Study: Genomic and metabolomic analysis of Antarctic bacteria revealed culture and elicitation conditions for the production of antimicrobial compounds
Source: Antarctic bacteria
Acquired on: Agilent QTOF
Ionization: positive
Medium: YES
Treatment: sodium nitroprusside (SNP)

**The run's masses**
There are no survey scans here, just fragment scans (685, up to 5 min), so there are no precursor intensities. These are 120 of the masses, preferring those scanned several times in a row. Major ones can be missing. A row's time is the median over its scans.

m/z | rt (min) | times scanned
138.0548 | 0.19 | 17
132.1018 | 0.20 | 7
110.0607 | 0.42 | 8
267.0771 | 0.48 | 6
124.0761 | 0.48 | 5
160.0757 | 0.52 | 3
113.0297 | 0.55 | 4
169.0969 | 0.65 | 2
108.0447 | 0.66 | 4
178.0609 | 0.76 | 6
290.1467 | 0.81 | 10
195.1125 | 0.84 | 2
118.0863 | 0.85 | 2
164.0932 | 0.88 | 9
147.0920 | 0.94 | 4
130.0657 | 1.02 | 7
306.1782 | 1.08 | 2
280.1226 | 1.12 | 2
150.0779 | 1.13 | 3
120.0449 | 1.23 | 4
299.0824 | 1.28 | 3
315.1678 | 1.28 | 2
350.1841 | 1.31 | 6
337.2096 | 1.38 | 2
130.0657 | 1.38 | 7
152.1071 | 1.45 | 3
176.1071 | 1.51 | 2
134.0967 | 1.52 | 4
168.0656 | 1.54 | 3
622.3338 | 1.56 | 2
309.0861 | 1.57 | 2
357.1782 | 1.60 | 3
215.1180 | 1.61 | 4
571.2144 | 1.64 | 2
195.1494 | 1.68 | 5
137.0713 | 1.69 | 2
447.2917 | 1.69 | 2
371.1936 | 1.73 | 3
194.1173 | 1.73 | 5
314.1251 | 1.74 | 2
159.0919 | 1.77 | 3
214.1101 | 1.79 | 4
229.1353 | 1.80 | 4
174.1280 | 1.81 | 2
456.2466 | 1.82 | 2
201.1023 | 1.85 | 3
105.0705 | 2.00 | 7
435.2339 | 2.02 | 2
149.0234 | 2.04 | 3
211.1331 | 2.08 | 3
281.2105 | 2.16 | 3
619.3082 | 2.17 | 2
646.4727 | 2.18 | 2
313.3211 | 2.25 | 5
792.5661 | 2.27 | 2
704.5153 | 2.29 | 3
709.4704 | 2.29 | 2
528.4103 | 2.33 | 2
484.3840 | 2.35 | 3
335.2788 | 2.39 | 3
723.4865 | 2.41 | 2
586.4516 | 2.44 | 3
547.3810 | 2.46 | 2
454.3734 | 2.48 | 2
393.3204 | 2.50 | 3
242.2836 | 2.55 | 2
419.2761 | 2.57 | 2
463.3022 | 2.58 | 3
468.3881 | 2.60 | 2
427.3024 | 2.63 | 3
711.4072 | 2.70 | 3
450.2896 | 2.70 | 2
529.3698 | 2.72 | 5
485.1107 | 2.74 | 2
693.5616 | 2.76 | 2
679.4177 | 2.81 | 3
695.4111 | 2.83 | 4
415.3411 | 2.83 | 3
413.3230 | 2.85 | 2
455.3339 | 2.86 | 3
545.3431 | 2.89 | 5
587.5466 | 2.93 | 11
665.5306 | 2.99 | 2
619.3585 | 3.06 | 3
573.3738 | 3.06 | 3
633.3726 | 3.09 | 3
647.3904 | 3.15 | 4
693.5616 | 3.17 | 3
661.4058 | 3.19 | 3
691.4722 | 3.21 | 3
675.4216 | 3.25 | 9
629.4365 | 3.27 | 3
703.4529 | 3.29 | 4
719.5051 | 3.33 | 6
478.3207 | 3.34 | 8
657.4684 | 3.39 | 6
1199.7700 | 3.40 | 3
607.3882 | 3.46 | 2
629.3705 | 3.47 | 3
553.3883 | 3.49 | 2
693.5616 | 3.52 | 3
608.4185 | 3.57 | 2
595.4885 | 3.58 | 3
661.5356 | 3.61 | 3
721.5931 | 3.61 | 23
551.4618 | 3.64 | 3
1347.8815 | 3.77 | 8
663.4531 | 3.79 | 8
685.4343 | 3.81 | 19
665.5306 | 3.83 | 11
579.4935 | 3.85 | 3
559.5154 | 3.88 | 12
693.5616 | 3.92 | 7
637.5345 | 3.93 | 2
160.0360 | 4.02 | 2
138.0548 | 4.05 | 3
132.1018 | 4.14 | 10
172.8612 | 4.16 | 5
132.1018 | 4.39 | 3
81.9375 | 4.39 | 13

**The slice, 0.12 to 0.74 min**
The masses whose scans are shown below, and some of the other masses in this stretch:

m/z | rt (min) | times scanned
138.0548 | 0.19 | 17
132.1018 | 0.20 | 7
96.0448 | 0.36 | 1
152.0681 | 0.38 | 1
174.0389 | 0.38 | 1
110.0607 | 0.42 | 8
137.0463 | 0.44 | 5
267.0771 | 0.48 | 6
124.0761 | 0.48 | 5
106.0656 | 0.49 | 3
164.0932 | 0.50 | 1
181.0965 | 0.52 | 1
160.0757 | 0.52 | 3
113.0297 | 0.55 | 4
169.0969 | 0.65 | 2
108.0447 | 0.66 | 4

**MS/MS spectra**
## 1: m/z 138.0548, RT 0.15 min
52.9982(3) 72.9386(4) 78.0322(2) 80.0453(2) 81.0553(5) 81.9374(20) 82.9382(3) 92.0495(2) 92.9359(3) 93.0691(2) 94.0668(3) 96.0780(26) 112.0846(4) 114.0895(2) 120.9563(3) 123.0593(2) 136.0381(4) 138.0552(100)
Ion formula C7H8NO2+; adduct and structure open. This scan alone may not settle the call.

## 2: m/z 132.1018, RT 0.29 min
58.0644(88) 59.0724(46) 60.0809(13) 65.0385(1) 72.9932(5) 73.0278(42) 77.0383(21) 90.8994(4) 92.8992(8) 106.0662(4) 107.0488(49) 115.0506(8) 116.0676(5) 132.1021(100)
Likely formula C6H13NO2 ([M+H]+, ion C6H14NO2+). Estimated probability 0.89.
Structure candidates for C6H13NO2 [M+H]+, most likely first: Beta-alanine betaine, C[N+](C)(C)CCC(=O)[O-], p=0.55; none of these, p=0.45
Annotated peaks: 58.0644 = C3H8N+; 60.0809 = C3H10N+; 73.0278 = C3H5O2+; 132.1021 = C6H14NO2+ (precursor)

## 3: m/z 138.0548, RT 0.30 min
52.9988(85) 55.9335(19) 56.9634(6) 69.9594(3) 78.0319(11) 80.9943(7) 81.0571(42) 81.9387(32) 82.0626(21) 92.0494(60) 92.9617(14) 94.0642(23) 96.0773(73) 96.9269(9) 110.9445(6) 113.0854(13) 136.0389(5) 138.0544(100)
Ion formula C7H8NO2+; adduct and structure open. This scan alone may not settle the call. Much of the strong signal is not assigned to this ion.

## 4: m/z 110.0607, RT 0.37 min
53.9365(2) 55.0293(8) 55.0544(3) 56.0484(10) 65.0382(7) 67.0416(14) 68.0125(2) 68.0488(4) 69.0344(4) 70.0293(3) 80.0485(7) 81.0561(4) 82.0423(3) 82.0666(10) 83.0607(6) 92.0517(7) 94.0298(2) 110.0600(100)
Likely formula C6H7NO ([M+H]+, ion C6H8NO+). This scan alone may not settle the call. Estimated probability 0.93.
Structure candidates for C6H7NO [M+H]+, most likely first: 6-Methyl-3-hydroxypyridine, Cc1ccc(O)cn1, p=0.32; 3-Hydroxy-2-methylpyridine, Cc1ncccc1O, p=0.05; none of these, p=0.63
Annotated peaks: 55.0544 = C4H7+; 56.0484 = C3H6N+; 65.0382 = C5H5+; 68.0125 = C3H2NO+; 68.0488 = C4H6N+; 69.0344 = C4H5O+; 70.0293 = C3H4NO+; 80.0485 = C5H6N+; 94.0298 = C5H4NO+; 110.0600 = C6H8NO+ (precursor)

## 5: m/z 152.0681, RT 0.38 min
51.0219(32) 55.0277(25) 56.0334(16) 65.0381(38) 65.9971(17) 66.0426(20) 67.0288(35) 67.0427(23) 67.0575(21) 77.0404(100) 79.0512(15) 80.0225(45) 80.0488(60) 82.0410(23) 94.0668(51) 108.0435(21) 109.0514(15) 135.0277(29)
Best ion formula, uncertain: C6H11NNaO2+. This scan alone may not settle the call.

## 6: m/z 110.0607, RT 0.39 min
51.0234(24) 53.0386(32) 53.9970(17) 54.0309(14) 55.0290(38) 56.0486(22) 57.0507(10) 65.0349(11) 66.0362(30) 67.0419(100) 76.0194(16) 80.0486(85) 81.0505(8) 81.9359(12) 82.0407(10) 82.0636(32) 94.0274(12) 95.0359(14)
Likely formula C6H7NO ([M+H]+, ion C6H8NO+). Estimated probability 0.94.
Structure candidates for C6H7NO [M+H]+, most likely first: Cn1cccc1C=O, p=0.21; 5-Methyl-1H-pyrrole-2-carbaldehyde, Cc1ccc(C=O)[nH]1, p=0.11; 4-methyl-1H-pyrrole-2-carbaldehyde, Cc1c[nH]c(C=O)c1, p=0.10; 4-methyl-1H-pyrrole-3-carbaldehyde, Cc1c[nH]cc1C=O, p=0.07; none of these, p=0.51
Annotated peaks: 51.0234 = C4H3+; 53.0386 = C4H5+; 53.9970 = C2NO+; 56.0486 = C3H6N+; 80.0486 = C5H6N+; 82.0636 = C5H8N+; 94.0274 = C5H4NO+

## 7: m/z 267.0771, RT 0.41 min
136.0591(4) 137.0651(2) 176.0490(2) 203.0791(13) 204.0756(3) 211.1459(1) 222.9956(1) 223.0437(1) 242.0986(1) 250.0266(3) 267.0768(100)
Best ion formula, uncertain: C10H16N2NaO3S+. This scan alone may not settle the call. Estimated probability 0.69.
Structure candidates for C10H16N2O3S [M+Na]+, most likely first: Cyclo(L-Pro-OMet), C[S+]([O-])CCC1NC(=O)C2CCCN2C1=O, p=0.26; none of these, p=0.74
Annotated peaks: 176.0490 = C8H11NNaS+; 203.0791 = C9H12N2NaO2+; 267.0768 = C10H16N2NaO3S+ (precursor)

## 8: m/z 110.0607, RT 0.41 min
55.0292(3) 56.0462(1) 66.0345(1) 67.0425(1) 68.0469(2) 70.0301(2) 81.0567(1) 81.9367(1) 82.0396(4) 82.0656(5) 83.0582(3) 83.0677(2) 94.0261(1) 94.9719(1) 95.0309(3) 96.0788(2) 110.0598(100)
Ion formula C6H8NO+; adduct and structure open. This scan alone may not settle the call.

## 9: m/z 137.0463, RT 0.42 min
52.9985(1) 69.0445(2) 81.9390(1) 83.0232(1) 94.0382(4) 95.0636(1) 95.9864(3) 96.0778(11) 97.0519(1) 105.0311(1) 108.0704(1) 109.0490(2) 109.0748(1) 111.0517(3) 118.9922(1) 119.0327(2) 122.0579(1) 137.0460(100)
Ion formula C5H5N4O+; adduct and structure open. This scan alone may not settle the call.

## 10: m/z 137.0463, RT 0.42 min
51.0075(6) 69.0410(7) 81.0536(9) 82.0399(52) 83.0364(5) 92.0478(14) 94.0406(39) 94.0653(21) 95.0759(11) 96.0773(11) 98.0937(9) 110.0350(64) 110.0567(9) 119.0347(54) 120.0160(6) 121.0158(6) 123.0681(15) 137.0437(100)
Losses from the precursor: H2O to 119.0347, HCN to 110.0350, HNCO to 94.0406. Candidate ion formulas, none certain: C5H5N4O+ 0.90. If right, neutral C5H4N4O, [M+H]+. If C5H5N4O+: assigned product ions: 119.0347 C5H3N4+, 110.0350 C4H4N3O+, 94.0406 C4H4N3+, 82.0399 C3H4N3+. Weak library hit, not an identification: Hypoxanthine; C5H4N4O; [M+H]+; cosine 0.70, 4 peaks.

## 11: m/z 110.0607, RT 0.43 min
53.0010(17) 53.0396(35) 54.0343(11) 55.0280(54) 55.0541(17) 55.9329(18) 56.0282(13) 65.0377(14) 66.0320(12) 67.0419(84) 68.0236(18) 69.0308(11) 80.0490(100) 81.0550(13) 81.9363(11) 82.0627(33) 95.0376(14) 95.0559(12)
Likely formula C6H7NO ([M+H]+, ion C6H8NO+). Estimated probability 0.96.
Structure candidates for C6H7NO [M+H]+, most likely first: 6-Methyl-3-hydroxypyridine, Cc1ccc(O)cn1, p=0.17; 3-Hydroxy-2-methylpyridine, Cc1ncccc1O, p=0.03; none of these, p=0.80
Annotated peaks: 53.0010 = C3HO+; 53.0396 = C4H5+; 54.0343 = C3H4N+; 55.0541 = C4H7+; 65.0377 = C5H5+; 66.0320 = C4H4N+; 80.0490 = C5H6N+

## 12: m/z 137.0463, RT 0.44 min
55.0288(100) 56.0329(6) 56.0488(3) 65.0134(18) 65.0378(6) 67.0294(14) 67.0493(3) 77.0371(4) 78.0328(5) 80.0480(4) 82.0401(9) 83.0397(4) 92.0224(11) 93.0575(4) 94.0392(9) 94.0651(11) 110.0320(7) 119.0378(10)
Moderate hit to Hypoxanthine, Oc1ncnc2[nH]cnc12; C5H4N4O as [M+H]+. The formula is firmer than the structure.
Annotated peaks: 55.0288 = C2H3N2+; 65.0134 = C3HN2+; 67.0294 = C3H3N2+; 82.0401 = C3H4N3+; 92.0224 = C4H2N3+; 94.0392 = C4H4N3+

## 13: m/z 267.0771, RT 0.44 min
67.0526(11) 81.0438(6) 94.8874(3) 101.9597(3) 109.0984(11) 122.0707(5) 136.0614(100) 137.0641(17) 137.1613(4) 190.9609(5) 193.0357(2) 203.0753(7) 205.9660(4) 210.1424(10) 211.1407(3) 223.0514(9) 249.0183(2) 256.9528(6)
Best ion formula, uncertain: C10H16N2NaO3S+. This scan alone may not settle the call. Estimated probability 0.69.
Structure candidates for C10H16N2O3S [M+Na]+, most likely first: Cyclo(L-Pro-OMet), C[S+]([O-])CCC1NC(=O)C2CCCN2C1=O, p=0.26; none of these, p=0.74
Annotated peaks: 81.0438 = C4H5N2+

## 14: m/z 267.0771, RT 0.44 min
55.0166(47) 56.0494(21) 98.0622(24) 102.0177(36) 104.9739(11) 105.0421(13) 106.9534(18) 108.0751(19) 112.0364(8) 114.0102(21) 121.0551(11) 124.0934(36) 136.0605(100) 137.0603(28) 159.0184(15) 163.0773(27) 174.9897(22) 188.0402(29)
Best ion formula, uncertain: C10H16N2NaO3S+. This scan alone may not settle the call. Estimated probability 0.69.
Structure candidates for C10H16N2O3S [M+Na]+, most likely first: Cyclo(L-Pro-OMet), C[S+]([O-])CCC1NC(=O)C2CCCN2C1=O, p=0.26; none of these, p=0.74
Annotated peaks: 56.0494 = C3H6N+; 102.0177 = C3H4NO3+; 105.0421 = C4H6N2Na+; 112.0364 = C3H7NNaO2+; 137.0603 = C8H9O2+; 159.0184 = C3H8N2NaO2S+; 163.0773 = C7H15O2S+

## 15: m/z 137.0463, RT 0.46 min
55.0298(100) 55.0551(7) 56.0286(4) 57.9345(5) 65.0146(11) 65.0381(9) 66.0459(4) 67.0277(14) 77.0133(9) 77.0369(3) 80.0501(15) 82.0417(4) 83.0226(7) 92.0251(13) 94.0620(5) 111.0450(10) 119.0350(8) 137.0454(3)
Tentatively Hypoxanthine, Oc1ncnc2nc[nH]c12 (C5H4N4O, [M+H]+). Estimated probability 0.70. Likely class: Imidazopyrimidines.
Structure candidates for C5H4N4O [M+H]+, most likely first: Hypoxanthine, Oc1ncnc2nc[nH]c12, p=0.70; Allopurinol, Oc1ncnc2n[nH]cc12, p=0.07; none of these, p=0.23
Annotated peaks: 55.0298 = C2H3N2+; 65.0146 = C3HN2+; 67.0277 = C3H3N2+; 77.0133 = C4HN2+; 83.0226 = C3H3N2O+; 92.0251 = C4H2N3+; 119.0350 = C5H3N4+; 137.0454 = C5H5N4O+ (precursor)

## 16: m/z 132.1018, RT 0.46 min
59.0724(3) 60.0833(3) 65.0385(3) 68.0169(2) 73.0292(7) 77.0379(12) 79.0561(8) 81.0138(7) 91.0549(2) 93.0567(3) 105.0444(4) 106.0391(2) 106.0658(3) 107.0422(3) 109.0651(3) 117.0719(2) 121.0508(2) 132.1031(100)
Losses from the precursor: C3H9N to 73.0292. Small ions: 73.0292 C3H5O2+. No formula scored well. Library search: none.

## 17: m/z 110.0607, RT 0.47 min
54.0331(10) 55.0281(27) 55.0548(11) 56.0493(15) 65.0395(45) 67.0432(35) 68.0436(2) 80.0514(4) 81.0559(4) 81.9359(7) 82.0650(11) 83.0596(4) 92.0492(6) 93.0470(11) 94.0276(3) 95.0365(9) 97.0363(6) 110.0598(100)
Ion formula C6H8NO+; adduct and structure open. This scan alone may not settle the call. Estimated probability 0.98.
Annotated peaks: 54.0331 = C3H4N+; 55.0548 = C4H7+; 56.0493 = C3H6N+; 65.0395 = C5H5+; 82.0650 = C5H8N+; 92.0492 = C6H6N+; 94.0276 = C5H4NO+; 110.0598 = C6H8NO+ (precursor)

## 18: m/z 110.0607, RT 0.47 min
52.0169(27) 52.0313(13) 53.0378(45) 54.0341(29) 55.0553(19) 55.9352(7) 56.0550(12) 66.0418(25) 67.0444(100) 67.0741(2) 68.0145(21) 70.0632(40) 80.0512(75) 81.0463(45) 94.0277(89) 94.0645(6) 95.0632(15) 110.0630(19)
Ion formula C6H8NO+; adduct and structure open. This scan alone may not settle the call.

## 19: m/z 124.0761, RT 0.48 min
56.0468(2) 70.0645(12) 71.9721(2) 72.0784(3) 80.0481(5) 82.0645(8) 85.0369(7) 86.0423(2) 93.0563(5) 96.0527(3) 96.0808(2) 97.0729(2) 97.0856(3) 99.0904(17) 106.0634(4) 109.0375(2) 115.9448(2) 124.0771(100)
Losses from the precursor: CO to 96.0808, C2H2O to 82.0645. Small ions: 96.0808 C6H10N+, 70.0645 C4H8N+. No formula scored well. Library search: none.

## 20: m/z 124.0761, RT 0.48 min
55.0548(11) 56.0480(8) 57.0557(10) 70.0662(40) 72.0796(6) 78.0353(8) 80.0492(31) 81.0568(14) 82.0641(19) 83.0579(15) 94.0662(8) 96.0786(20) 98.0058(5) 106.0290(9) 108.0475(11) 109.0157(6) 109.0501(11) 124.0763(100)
Likely formula C7H9NO ([M+H]+, ion C7H10NO+). Estimated probability 0.80.
Annotated peaks: 55.0548 = C4H7+; 56.0480 = C3H6N+; 70.0662 = C4H8N+; 80.0492 = C5H6N+; 82.0641 = C5H8N+; 94.0662 = C6H8N+; 124.0763 = C7H10NO+ (precursor)

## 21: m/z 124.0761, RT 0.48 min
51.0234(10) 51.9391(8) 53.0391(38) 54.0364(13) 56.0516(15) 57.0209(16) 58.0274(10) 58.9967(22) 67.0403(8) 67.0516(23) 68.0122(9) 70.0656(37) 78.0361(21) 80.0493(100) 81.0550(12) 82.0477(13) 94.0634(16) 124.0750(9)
Likely formula C7H9NO ([M+H]+, ion C7H10NO+). Estimated probability 0.86.
Annotated peaks: 51.0234 = C4H3+; 53.0391 = C4H5+; 58.0274 = C2H4NO+; 68.0122 = C3H2NO+; 70.0656 = C4H8N+; 80.0493 = C5H6N+; 94.0634 = C6H8N+; 124.0750 = C7H10NO+ (precursor)

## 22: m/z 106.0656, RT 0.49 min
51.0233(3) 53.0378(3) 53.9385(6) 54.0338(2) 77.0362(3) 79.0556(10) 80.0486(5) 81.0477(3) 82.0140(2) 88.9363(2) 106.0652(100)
Ion formula C7H8N+; adduct and structure open.

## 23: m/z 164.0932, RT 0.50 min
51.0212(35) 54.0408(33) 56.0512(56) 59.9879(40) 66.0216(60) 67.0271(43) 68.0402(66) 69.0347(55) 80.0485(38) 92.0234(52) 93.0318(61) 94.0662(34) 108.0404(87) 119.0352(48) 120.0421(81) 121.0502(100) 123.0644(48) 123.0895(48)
Ion formula C7H10N5+; adduct and structure open.

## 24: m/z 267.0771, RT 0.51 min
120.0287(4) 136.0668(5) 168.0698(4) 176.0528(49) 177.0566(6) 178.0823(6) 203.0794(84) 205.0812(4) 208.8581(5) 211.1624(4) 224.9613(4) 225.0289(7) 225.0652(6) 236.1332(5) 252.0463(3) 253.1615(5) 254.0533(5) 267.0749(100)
Best ion formula, uncertain: C10H16N2NaO3S+. This scan alone may not settle the call. Estimated probability 0.69.
Structure candidates for C10H16N2O3S [M+Na]+, most likely first: Cyclo(L-Pro-OMet), C[S+]([O-])CCC1NC(=O)C2CCCN2C1=O, p=0.26; none of these, p=0.74
Annotated peaks: 168.0698 = C5H14NO3S+; 176.0528 = C10H10NS+; 178.0823 = C8H13NNaO2+; 203.0794 = C9H12N2NaO2+; 225.0289 = C7H10N2NaO3S+; 225.0652 = C8H14N2NaO2S+; 267.0749 = C10H16N2NaO3S+ (precursor)

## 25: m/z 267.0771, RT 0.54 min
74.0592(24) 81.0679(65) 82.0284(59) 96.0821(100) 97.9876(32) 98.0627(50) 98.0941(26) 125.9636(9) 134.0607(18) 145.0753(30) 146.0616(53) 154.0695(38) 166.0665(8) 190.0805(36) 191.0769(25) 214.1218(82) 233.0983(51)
Best ion formula, uncertain: C10H16N2NaO3S+. This scan alone may not settle the call. Estimated probability 0.69.
Structure candidates for C10H16N2O3S [M+Na]+, most likely first: Cyclo(L-Pro-OMet), C[S+]([O-])CCC1NC(=O)C2CCCN2C1=O, p=0.26; none of these, p=0.74
Annotated peaks: 74.0592 = C3H8NO+; 82.0284 = C4H4NO+; 96.0821 = C6H10N+; 97.9876 = C3NO3+; 125.9636 = C4NO2S+; 134.0607 = C8H8NO+; 145.0753 = C9H9N2+; 146.0616 = C6H12NOS+; 154.0695 = C8H12NS+; 191.0769 = C8H12N2NaO2+

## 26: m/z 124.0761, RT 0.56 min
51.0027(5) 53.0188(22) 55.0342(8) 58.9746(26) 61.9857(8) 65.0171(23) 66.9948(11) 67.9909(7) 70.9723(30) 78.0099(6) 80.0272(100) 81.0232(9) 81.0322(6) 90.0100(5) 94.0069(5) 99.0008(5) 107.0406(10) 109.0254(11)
Best ion formula, uncertain: C7H10NO+. This scan alone may not settle the call. Much of the strong signal is not assigned to this ion.

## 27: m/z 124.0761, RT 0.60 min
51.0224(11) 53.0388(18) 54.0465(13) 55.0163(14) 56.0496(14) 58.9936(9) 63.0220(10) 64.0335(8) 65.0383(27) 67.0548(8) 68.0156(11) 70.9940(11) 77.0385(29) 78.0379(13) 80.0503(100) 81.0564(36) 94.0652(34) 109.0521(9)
Likely formula C7H9NO ([M+H]+, ion C7H10NO+). Estimated probability 0.94.
Structure candidates for C7H9NO [M+H]+, most likely first: 3,5-dimethyl-3H-pyridin-4-one, CC1=CN=CC(C)C1=O, p=0.17; 2,3-dimethyl-3H-pyridin-4-one, CC1=NC=CC(=O)C1C, p=0.13; 2,4-dimethyl-2H-pyridin-3-one, CC1=CC=NC(C)C1=O, p=0.12; none of these, p=0.58
Annotated peaks: 51.0224 = C4H3+; 53.0388 = C4H5+; 55.0163 = C3H3O+; 56.0496 = C3H6N+; 63.0220 = C5H3+; 65.0383 = C5H5+; 67.0548 = C5H7+; 77.0385 = C6H5+; 80.0503 = C5H6N+; 94.0652 = C6H8N+

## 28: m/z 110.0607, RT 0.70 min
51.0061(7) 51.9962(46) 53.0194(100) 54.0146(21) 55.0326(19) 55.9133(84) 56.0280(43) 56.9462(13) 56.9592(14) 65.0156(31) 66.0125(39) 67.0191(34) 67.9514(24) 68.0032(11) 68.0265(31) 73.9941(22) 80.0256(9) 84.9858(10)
Best ion formula, uncertain: C6H8NO+. This scan alone may not settle the call. Much of the strong signal is not assigned to this ion.

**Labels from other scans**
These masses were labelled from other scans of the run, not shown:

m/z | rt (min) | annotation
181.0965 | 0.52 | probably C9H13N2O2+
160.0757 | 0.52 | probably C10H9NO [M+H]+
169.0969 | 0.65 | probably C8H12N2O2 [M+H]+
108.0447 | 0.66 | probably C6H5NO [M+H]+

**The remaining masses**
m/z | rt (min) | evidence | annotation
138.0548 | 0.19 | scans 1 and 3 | probably C7H8NO2+
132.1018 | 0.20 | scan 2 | probably C6H13NO2 [M+H]+
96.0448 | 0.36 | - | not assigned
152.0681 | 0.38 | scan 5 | tentatively C6H11NNaO2+
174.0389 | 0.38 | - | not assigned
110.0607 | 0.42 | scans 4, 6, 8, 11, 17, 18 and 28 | probably C6H7NO [M+H]+
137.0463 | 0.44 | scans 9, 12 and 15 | tentatively Hypoxanthine or an isomer, C5H4N4O [M+H]+
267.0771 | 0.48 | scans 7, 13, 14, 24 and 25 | tentatively C10H16N2NaO3S+
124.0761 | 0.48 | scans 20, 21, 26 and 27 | probably C7H9NO [M+H]+
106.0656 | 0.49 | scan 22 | probably C7H8N+
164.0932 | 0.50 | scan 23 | probably C7H10N5+
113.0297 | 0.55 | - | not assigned